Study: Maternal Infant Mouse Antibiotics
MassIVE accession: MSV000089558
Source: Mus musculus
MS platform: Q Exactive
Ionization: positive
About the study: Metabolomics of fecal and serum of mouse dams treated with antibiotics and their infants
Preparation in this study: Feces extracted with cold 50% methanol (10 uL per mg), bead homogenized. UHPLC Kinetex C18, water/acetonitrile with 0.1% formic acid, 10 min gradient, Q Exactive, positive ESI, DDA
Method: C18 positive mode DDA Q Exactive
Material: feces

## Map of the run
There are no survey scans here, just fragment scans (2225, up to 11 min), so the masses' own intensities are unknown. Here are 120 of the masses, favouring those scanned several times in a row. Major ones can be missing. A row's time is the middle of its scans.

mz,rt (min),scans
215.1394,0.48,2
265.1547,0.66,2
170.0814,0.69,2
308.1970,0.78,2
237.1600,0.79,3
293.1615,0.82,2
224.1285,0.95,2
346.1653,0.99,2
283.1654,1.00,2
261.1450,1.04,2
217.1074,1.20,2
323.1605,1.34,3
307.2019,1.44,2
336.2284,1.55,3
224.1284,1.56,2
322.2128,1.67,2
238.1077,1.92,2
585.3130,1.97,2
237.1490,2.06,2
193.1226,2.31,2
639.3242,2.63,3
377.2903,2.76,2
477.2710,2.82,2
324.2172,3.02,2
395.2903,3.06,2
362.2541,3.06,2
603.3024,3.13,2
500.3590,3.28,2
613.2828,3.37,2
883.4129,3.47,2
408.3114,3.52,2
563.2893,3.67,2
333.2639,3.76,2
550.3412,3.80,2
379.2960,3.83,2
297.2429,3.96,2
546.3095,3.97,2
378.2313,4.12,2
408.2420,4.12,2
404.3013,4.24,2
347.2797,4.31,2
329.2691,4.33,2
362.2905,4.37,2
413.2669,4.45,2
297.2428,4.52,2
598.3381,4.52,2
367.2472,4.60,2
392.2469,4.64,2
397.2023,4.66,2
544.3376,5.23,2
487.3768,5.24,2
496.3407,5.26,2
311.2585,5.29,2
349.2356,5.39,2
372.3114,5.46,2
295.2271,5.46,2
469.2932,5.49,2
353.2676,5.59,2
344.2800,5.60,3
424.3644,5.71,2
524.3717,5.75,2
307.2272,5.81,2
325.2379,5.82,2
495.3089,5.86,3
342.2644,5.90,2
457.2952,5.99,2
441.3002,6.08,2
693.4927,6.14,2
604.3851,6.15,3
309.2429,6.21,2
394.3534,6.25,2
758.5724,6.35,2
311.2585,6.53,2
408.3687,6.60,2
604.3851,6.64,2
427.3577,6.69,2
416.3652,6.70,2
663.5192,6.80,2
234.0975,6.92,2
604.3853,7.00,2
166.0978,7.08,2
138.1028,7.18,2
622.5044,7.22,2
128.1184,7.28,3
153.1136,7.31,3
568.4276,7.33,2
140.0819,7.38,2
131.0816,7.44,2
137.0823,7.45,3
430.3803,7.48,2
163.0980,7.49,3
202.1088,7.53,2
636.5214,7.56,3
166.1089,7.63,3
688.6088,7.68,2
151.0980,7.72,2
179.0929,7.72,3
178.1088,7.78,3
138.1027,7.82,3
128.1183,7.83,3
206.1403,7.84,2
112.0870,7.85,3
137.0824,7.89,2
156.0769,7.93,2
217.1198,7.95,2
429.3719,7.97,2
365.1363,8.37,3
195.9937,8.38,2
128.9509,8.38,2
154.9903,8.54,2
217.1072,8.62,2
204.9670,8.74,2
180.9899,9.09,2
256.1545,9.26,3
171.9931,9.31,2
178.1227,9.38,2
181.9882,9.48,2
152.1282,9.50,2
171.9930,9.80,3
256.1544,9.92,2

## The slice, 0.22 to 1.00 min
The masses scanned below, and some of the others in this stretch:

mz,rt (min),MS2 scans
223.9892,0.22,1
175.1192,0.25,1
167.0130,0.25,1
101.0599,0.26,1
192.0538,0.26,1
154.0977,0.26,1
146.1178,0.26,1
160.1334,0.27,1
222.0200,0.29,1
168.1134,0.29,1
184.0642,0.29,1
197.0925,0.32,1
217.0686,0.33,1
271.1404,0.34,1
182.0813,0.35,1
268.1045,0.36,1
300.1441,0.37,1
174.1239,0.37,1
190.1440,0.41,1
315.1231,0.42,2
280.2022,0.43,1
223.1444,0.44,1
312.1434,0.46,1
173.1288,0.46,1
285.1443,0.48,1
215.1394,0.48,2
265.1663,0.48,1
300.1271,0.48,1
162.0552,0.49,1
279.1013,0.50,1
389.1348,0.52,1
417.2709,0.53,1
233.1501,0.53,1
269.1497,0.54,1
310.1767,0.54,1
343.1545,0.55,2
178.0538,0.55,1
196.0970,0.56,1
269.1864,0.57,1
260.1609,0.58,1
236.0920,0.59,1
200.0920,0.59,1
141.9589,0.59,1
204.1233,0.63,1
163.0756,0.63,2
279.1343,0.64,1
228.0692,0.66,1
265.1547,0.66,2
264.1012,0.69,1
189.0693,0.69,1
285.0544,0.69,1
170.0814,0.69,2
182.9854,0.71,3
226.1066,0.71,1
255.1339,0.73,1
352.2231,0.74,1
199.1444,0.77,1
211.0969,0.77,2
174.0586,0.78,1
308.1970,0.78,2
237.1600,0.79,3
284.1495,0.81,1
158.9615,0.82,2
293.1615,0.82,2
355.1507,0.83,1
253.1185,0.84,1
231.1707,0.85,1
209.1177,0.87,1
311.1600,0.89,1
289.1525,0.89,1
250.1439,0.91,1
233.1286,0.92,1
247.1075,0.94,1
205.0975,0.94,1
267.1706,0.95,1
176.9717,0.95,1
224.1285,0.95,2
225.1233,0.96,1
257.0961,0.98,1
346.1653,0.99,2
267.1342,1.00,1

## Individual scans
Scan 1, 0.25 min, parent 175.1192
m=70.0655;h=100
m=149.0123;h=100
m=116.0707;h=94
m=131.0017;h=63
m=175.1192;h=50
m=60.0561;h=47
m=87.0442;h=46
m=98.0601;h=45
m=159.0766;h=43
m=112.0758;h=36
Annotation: [M+H]+ of C6H14N4O2; best candidate, uncertain: Arginine, NC(N)=NCCCC(N)C(=O)O.
Chance of each structure for C6H14N4O2 [M+H]+:
- Arginine, NC(N)=NCCCC(N)C(=O)O (0.57)
- 5-amino-2-(diaminomethylideneamino)pentanoic acid, NCCCC(N=C(N)N)C(=O)O (0.03)
- none of these (0.40)
Peak formulas, by exact mass:
- 175.1192: precursor
- 116.0707: C5H10NO2+ (loss of CH5N3)
- 98.0601: C5H8NO+ (loss of CH7N3O)
- 87.0442: C4H7O2+ (loss of C2H8N4)
- 70.0655: C4H8N+

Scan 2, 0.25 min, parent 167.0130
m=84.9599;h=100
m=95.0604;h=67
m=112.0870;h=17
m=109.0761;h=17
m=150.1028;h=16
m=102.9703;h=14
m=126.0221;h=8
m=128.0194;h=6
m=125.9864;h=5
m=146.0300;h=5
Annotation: Likely inorganic or metal-containing ion. This scan alone may not settle the call.

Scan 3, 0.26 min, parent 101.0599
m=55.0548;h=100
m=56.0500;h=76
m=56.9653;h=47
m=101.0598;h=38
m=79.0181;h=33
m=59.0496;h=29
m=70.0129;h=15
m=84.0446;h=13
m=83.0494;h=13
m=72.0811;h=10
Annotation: C5H9O2+; most likely C5H8O2 as [M+H]+. No structure assigned.

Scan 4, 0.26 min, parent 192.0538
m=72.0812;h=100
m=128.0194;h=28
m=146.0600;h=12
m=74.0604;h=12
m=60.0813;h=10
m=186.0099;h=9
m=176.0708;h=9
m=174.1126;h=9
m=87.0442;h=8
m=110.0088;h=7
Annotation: [M+K]+ of C7H11N3O, probably N-Acetylhistamine, CC(=O)NCCc1c[nH]cn1. This ion alone may not settle the call.
Peak formulas, by exact mass:
- 74.0604: C3H8NO+
- 72.0812: C4H10N+
- 60.0813: C3H10N+

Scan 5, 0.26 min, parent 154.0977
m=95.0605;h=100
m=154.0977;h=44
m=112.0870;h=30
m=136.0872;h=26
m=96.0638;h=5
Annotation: Elutes with scan 4, and together they fit one molecule, C7H11N3O, as [M+K]+ there and [M+H]+ here. [M+H]+ of C7H11N3O, probably N-Acetylhistamine, CC(=O)NCCc1c[nH]cn1.
Chance of each structure for C7H11N3O [M+H]+:
- N-Acetylhistamine, CC(=O)NCCc1c[nH]cn1 (0.88)
- none of these (0.12)
Peak formulas, by exact mass:
- 154.0977: precursor
- 136.0872: C7H10N3+ (loss of H2O)
- 112.0870: C5H10N3+ (loss of C2H2O)
- 95.0605: C5H7N2+ (loss of C2H5NO)

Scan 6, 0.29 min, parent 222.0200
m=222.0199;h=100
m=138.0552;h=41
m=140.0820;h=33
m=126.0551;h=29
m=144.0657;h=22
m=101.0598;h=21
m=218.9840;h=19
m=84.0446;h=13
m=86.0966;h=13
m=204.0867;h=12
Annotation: Tentative composition C5H13KNO4S+. The call may need more than this one scan.

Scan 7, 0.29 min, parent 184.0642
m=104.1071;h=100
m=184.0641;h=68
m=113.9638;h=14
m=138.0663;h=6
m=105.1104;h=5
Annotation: Tentative composition C5H14NO4S+. The call may need more than this one scan.
Chance of each structure for C5H13NO4S [M+H]+:
- choline sulfate, C[N+](C)(C)CCOS(=O)(=O)[O-] (0.44)
- CCCNCCOS(=O)(=O)O (in silico) (0.04)
- none of these (0.52)
Peak formulas, by exact mass:
- 184.0641: precursor
- 104.1071: C5H14NO+ (loss of SO3)

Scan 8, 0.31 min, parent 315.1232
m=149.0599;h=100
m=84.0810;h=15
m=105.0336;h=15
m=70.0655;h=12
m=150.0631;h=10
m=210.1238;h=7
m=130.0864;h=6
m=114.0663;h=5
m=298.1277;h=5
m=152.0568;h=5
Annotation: Small ions: 130.0864 C6H12NO2+, 84.0810 C5H10N+, 70.0655 C4H8N+. No confident formula. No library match.

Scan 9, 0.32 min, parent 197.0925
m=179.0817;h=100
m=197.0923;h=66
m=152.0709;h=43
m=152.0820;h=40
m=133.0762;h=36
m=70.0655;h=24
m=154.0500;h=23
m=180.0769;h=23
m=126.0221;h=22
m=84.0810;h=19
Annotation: C9H13N2O3+; most likely C9H12N2O3 as [M+H]+. No structure assigned.
Peak formulas, by exact mass:
- 197.0923: precursor
- 179.0817: C9H11N2O2+ (loss of H2O)
- 154.0500: C7H8NO3+ (loss of C2H5N)
- 152.0709: C8H10NO2+ (loss of CH3NO)
- 133.0762: C8H9N2+ (loss of CH2O2 + H2O)
- 84.0810: C5H10N+
- 70.0655: C4H8N+

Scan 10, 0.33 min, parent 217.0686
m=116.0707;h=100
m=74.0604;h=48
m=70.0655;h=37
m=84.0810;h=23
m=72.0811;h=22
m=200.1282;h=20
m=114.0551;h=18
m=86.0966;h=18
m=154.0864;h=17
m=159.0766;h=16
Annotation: Small ions: 159.0766 C6H11N2O3+, 114.0551 C5H8NO2+, 74.0604 C3H8NO+, 70.0655 C4H8N+. No confident formula. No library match.

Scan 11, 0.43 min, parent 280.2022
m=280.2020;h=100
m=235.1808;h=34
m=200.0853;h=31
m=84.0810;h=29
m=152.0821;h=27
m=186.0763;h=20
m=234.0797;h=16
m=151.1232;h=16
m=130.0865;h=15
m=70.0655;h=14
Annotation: Mass differences fit CH3NO to 235.1808. Small ions: 152.0821 C7H10N3O+, 151.1232 C9H15N2+, 130.0865 C6H12NO2+, 84.0810 C5H10N+, 70.0655 C4H8N+. No confident formula. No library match.

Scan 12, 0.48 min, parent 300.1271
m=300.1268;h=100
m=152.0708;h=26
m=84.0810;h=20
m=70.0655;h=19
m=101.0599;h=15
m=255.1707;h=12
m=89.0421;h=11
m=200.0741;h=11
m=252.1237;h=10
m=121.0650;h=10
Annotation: Mass differences fit CH4S to 252.1237. Small ions: 152.0708 C8H10NO2+, 121.0650 C8H9O+, 101.0599 C5H9O2+, 84.0810 C5H10N+, 70.0655 C4H8N+. Tentative formulas, best first: C14H22NO4S+ 0.19. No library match.

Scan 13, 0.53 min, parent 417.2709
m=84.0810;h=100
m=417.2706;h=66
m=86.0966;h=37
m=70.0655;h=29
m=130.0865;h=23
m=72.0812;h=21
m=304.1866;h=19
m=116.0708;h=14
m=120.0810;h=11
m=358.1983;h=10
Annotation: Tentative composition C19H37N4O6+.
Peak formulas, by exact mass:
- 417.2706: precursor
- 358.1983: C16H28N3O6+ (loss of C3H9N)
- 304.1866: C13H26N3O5+
- 130.0865: C6H12NO2+
- 120.0810: C8H10N+
- 116.0708: C5H10NO2+
- 86.0966: C5H12N+
- 84.0810: C5H10N+
- 72.0812: C4H10N+
- 70.0655: C4H8N+

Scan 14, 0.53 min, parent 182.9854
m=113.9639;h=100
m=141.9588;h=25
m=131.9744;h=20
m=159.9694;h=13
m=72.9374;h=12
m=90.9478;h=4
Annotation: Likely inorganic or metal-containing ion.

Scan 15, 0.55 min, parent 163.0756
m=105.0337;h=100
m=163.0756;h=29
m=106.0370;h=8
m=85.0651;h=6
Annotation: C10H11O2+; most likely C10H10O2 as [M+H]+. No structure assigned. This scan alone may not settle the call.
Chance of each structure for C10H10O2 [M+H]+:
- Benzoylacetone, CC(=O)CC(=O)c1ccccc1 (0.24)
- Allyl benzoate, C=CCOC(=O)c1ccccc1 (0.22)
- 1-ethyl-3-phenyl-2,4-dioxabicyclo[1.1.0]butane, CCC12OC1(c1ccccc1)O2 (0.09)
- none of these (0.45)
Peak formulas, by exact mass:
- 163.0756: precursor
- 105.0337: C7H5O+ (loss of C3H6O)

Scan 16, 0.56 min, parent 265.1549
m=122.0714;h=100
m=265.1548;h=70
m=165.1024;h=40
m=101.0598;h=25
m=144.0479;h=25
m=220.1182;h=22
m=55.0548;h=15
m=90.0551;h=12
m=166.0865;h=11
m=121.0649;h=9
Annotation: Tentative composition C14H21N2O3+. This ion alone may not settle the call.

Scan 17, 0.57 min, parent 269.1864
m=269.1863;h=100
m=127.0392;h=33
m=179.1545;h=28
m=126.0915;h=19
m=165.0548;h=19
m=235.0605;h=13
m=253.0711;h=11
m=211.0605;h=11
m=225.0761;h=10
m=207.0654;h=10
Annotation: Tentative composition C14H25N2O3+. This ion alone may not settle the call.
Peak formulas, by exact mass:
- 269.1863: precursor
- 179.1545: C11H19N2+ (loss of C3H6O3)
- 127.0392: C6H7O3+
- 126.0915: C7H12NO+

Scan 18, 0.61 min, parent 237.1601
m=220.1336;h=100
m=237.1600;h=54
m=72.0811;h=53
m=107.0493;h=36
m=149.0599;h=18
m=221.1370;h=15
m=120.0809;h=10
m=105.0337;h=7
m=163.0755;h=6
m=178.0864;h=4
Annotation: [M+H]+ of C13H20N2O2; best candidate, uncertain: N-(4-aminobutyl)-3-(4-hydroxyphenyl)propanimidic acid, NCCCCNC(=O)CCc1ccc(O)cc1.
Chance of each structure for C13H20N2O2 [M+H]+:
- N-(4-aminobutyl)-3-(4-hydroxyphenyl)propanimidic acid, NCCCCNC(=O)CCc1ccc(O)cc1 (0.53)
- N-(4-aminobutyl)-3-(2-hydroxyphenyl)propanamide, NCCCCNC(=O)CCc1ccccc1O (0.09)
- none of these (0.38)
Peak formulas, by exact mass:
- 237.1600: precursor
- 220.1336: C13H18NO2+ (loss of NH3)
- 178.0864: C10H12NO2+ (loss of C3H9N)
- 163.0755: C10H11O2+ (loss of C3H10N2)
- 149.0599: C9H9O2+ (loss of C4H12N2)
- 120.0809: C8H10N+
- 107.0493: C7H7O+
- 105.0337: C7H5O+
- 72.0811: C4H10N+

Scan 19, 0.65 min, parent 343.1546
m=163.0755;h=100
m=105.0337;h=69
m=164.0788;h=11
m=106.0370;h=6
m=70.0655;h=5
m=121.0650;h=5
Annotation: [M+H]+ of C20H22O5; probably Di(propylene glycol) dibenzoate, CC(COCC(C)OC(=O)c1ccccc1)OC(=O)c1ccccc1 or a near isomer. This scan alone may not settle the call.
Chance of each structure for C20H22O5 [M+H]+:
- Di(propylene glycol) dibenzoate, CC(COCC(C)OC(=O)c1ccccc1)OC(=O)c1ccccc1 (0.43)
- 2-(2-benzoyloxypropoxy)propyl benzoate, CC(COC(=O)c1ccccc1)OCC(C)OC(=O)c1ccccc1 (0.14)
- 3-(3-benzoyloxypropoxy)propyl benzoate, O=C(OCCCOCCCOC(=O)c1ccccc1)c1ccccc1 (0.07)
- 2-(1-benzoyloxypropan-2-yloxy)propyl benzoate, CC(COC(=O)c1ccccc1)OC(C)COC(=O)c1ccccc1 (0.04)
- none of these (0.32)
Peak formulas, by exact mass:
- 163.0755: C10H11O2+
- 121.0650: C8H9O+
- 105.0337: C7H5O+

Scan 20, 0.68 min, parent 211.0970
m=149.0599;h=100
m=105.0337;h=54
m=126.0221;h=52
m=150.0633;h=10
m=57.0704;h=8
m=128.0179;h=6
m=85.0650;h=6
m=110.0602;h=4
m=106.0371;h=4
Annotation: C11H15O4+; most likely C11H14O4 as [M+H]+. No structure assigned. This scan alone may not settle the call.
Chance of each structure for C11H14O4 [M+H]+:
- 2-(2-Hydroxyethoxy)ethyl benzoate, O=C(OCCOCCO)c1ccccc1 (0.20)
- none of these (0.80)
Peak formulas, by exact mass:
- 149.0599: C9H9O2+ (loss of C2H6O2)
- 105.0337: C7H5O+
- 85.0650: C5H9O+
- 57.0704: C4H9+

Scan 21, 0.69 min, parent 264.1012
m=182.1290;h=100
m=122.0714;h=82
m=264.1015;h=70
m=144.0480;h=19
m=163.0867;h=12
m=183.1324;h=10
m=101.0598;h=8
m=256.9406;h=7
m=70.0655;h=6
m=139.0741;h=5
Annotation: Small ions: 122.0714 C6H8N3+, 101.0598 C5H9O2+, 70.0655 C4H8N+. Tentative formulas, best first: C9H18N3O4S+ 0.23. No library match.

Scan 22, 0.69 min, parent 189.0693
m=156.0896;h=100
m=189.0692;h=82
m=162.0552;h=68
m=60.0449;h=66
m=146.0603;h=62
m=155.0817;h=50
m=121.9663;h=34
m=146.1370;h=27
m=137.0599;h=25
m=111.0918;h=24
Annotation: Tentative composition C7H13N2O2S+. May be an in-source fragment.
Peak formulas, by exact mass:
- 189.0692: precursor
- 155.0817: C7H11N2O2+ (loss of H2S)
- 111.0918: C6H11N2+ (loss of CH2O2S)
- 60.0449: C2H6NO+

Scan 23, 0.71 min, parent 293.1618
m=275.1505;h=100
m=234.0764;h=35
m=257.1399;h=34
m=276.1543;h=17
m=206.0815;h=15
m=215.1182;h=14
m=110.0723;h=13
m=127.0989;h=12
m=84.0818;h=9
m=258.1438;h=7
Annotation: Mass differences fit H2O to 275.1505, 2 H2O to 257.1399. No confident formula. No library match.

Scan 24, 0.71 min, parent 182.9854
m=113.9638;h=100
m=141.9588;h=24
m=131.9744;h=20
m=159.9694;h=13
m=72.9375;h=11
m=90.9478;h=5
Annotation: Likely inorganic or metal-containing ion.

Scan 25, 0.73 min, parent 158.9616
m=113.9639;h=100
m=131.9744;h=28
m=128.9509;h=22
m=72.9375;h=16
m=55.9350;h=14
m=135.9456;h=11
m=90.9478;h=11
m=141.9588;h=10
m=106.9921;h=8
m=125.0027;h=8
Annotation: Likely salt cluster ion.

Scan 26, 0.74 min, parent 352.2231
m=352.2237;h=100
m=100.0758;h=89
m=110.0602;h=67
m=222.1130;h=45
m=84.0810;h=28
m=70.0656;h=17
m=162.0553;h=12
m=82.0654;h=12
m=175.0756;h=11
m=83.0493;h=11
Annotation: C18H30N3O4+; most likely C18H29N3O4 as [M+H]+. No structure assigned. This scan alone may not settle the call.
Chance of each structure for C18H29N3O4 [M+H]+:
- CC(=O)NCCCNCCCCNC(=O)CCc1ccc(O)c(O)c1 (in silico) (0.17)
- none of these (0.83)
Peak formulas, by exact mass:
- 352.2237: precursor
- 222.1130: C12H16NO3+
- 175.0756: C11H11O2+
- 162.0553: C9H8NO2+
- 110.0602: C6H8NO+
- 100.0758: C5H10NO+
- 84.0810: C5H10N+
- 83.0493: C5H7O+
- 82.0654: C5H8N+
- 70.0656: C4H8N+

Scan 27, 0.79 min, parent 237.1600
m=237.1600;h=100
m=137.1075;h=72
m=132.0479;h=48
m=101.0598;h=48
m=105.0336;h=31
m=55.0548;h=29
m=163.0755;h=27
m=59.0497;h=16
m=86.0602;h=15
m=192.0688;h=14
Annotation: Tentative composition C13H21N2O2+.
Peak formulas, by exact mass:
- 237.1600: precursor
- 163.0755: C10H11O2+ (loss of C3H10N2)
- 137.1075: C8H13N2+
- 105.0336: C7H5O+
- 101.0598: C5H9O2+
- 86.0602: C4H8NO+
- 59.0497: C3H7O+
- 55.0548: C4H7+

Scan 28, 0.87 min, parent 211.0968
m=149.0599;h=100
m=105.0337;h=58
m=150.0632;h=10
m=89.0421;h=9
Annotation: [M+H]+ of C11H14O4, probably 2-(2-Hydroxyethoxy)ethyl benzoate, O=C(OCCOCCO)c1ccccc1. This scan alone may not settle the call.
Chance of each structure for C11H14O4 [M+H]+:
- 2-(2-Hydroxyethoxy)ethyl benzoate, O=C(OCCOCCO)c1ccccc1 (0.77)
- none of these (0.23)
Peak formulas, by exact mass:
- 149.0599: C9H9O2+ (loss of C2H6O2)
- 105.0337: C7H5O+ benzoyl

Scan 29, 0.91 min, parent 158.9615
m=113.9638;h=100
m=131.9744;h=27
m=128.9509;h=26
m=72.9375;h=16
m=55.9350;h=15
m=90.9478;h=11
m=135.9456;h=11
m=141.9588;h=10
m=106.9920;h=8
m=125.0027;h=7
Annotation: Likely salt cluster ion.

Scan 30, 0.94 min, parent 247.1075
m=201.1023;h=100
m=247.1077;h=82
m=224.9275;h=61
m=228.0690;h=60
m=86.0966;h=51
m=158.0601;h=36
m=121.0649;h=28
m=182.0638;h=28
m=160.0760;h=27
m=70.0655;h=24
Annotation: C13H15N2O3+; most likely C13H14N2O3 as [M+H]+. No structure assigned.

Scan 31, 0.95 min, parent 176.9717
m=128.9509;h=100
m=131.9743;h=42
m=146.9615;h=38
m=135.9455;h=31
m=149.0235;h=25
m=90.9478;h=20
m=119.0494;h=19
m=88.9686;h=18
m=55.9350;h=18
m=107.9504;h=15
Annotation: Likely inorganic or metal-containing ion.

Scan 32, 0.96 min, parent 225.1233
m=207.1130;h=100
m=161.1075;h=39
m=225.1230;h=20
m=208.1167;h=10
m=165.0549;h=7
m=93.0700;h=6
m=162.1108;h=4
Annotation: C11H17N2O3+; most likely C11H16N2O3 as [M+H]+. No structure assigned.
Peak formulas, by exact mass:
- 225.1230: precursor
- 207.1130: C11H15N2O2+ (loss of H2O)
- 165.0549: C9H9O3+ (loss of C2H8N2)
- 161.1075: C10H13N2+ (loss of CH2O2 + H2O)
- 93.0700: C7H9+

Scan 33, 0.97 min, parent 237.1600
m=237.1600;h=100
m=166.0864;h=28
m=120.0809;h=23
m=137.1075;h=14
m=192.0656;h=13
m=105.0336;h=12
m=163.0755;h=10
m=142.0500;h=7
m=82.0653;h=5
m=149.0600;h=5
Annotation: Tentative composition C13H21N2O2+.
Peak formulas, by exact mass:
- 237.1600: precursor
- 166.0864: C9H12NO2+ (loss of C4H9N)
- 163.0755: C10H11O2+ (loss of C3H10N2)
- 149.0600: C9H9O2+ (loss of C4H12N2)
- 137.1075: C8H13N2+
- 120.0809: C8H10N+
- 105.0336: C7H5O+
- 82.0653: C5H8N+

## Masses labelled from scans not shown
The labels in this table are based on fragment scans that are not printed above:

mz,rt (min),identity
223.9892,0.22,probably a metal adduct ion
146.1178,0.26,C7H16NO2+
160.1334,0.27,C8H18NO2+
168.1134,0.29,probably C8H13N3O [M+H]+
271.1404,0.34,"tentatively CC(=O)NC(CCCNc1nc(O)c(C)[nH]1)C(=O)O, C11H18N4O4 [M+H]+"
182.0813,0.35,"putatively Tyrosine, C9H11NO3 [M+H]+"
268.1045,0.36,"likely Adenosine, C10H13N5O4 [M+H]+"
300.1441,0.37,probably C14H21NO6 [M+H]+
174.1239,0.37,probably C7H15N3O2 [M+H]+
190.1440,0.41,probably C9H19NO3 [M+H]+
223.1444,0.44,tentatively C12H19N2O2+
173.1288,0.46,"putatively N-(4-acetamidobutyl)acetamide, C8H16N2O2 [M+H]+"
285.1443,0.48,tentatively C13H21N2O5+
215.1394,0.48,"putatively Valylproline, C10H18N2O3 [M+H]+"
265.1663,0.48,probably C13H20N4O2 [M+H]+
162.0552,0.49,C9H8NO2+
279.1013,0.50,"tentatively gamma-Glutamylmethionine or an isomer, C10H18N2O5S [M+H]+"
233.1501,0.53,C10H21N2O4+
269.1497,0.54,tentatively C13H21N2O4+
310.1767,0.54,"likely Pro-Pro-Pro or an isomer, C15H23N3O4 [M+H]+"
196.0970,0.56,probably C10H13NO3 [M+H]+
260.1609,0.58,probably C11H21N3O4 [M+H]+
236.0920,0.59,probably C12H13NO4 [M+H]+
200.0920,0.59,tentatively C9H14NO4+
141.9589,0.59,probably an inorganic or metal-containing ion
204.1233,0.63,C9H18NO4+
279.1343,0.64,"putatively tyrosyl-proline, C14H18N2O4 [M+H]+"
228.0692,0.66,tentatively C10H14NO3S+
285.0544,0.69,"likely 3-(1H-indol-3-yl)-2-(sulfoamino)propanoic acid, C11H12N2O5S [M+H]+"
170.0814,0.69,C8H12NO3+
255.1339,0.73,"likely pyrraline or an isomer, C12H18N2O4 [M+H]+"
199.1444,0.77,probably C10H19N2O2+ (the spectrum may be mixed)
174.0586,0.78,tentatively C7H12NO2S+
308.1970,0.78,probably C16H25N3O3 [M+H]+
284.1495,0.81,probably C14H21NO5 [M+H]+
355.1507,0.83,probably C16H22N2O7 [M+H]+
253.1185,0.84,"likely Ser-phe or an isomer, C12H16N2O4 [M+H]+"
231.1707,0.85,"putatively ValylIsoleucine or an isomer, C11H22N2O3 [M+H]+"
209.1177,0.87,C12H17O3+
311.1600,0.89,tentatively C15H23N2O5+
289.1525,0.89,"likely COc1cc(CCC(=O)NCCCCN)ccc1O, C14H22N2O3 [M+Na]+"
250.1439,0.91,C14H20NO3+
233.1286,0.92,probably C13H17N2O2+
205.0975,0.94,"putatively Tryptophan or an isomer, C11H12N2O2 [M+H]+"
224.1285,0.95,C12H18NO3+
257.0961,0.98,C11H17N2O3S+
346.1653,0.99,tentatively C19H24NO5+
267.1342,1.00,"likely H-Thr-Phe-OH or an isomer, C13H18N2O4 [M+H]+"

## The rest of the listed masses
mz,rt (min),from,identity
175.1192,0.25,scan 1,"tentatively Arginine, C6H14N4O2 [M+H]+"
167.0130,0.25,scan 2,probably an inorganic or metal-containing ion
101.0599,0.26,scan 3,probably C5H8O2 [M+H]+
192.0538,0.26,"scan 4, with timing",probably [M+K]+ of the molecule that gives 154.0977 (likely N-Acetylhistamine)
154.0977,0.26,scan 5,"likely N-Acetylhistamine, C7H11N3O [M+H]+"
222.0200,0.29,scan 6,tentatively C5H13KNO4S+
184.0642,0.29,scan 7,tentatively C5H14NO4S+
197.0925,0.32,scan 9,probably C9H12N2O3 [M+H]+
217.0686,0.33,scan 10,unlabelled
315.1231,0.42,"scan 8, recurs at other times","unlabelled (perhaps background, or a peak's tail)"
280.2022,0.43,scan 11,unlabelled
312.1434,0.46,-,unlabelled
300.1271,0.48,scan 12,unlabelled
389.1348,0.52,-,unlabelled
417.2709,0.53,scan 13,tentatively C19H37N4O6+
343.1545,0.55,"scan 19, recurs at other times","likely Di(propylene glycol) dibenzoate or an isomer, C20H22O5 [M+H]+, usually a lab contaminant (perhaps background, or a peak's tail)"
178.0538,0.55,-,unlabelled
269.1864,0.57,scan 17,tentatively C14H25N2O3+
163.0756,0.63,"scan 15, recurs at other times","probably C10H10O2 [M+H]+ (perhaps background, or a peak's tail)"
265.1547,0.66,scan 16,tentatively C14H21N2O3+
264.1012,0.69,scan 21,unlabelled
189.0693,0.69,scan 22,tentatively C7H13N2O2S+
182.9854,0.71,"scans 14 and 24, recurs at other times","probably an inorganic or metal-containing ion (perhaps background, or a peak's tail)"
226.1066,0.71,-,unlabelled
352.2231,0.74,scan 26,probably C18H29N3O4 [M+H]+
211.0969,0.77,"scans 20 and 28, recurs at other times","likely 2-(2-Hydroxyethoxy)ethyl benzoate, C11H14O4 [M+H]+, usually a lab contaminant (perhaps background, or a peak's tail)"
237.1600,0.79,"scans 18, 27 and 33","tentatively N-(4-aminobutyl)-3-(4-hydroxyphenyl)propanimidic acid, C13H20N2O2 [M+H]+"
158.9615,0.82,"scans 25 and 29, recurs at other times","probably a salt cluster ion (perhaps background, or a peak's tail)"
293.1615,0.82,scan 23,unlabelled
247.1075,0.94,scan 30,probably C13H14N2O3 [M+H]+
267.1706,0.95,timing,probably [M+H]+ of the molecule that gives 289.1525 (likely COc1cc(CCC(=O)NCCCCN)ccc1O)
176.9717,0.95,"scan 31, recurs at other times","probably an inorganic or metal-containing ion (perhaps background, or a peak's tail)"
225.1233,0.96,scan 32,probably C11H16N2O3 [M+H]+

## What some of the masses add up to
- At 0.26 min, 2 masses probably come from one molecule, likely N-Acetylhistamine (C7H11N3O): 154.0977 [M+H]+ and 192.0538 [M+K]+.
- At 0.89 min, 2 masses probably come from one molecule, likely COc1cc(CCC(=O)NCCCCN)ccc1O (C14H22N2O3): 289.1525 [M+Na]+ and 267.1706 [M+H]+.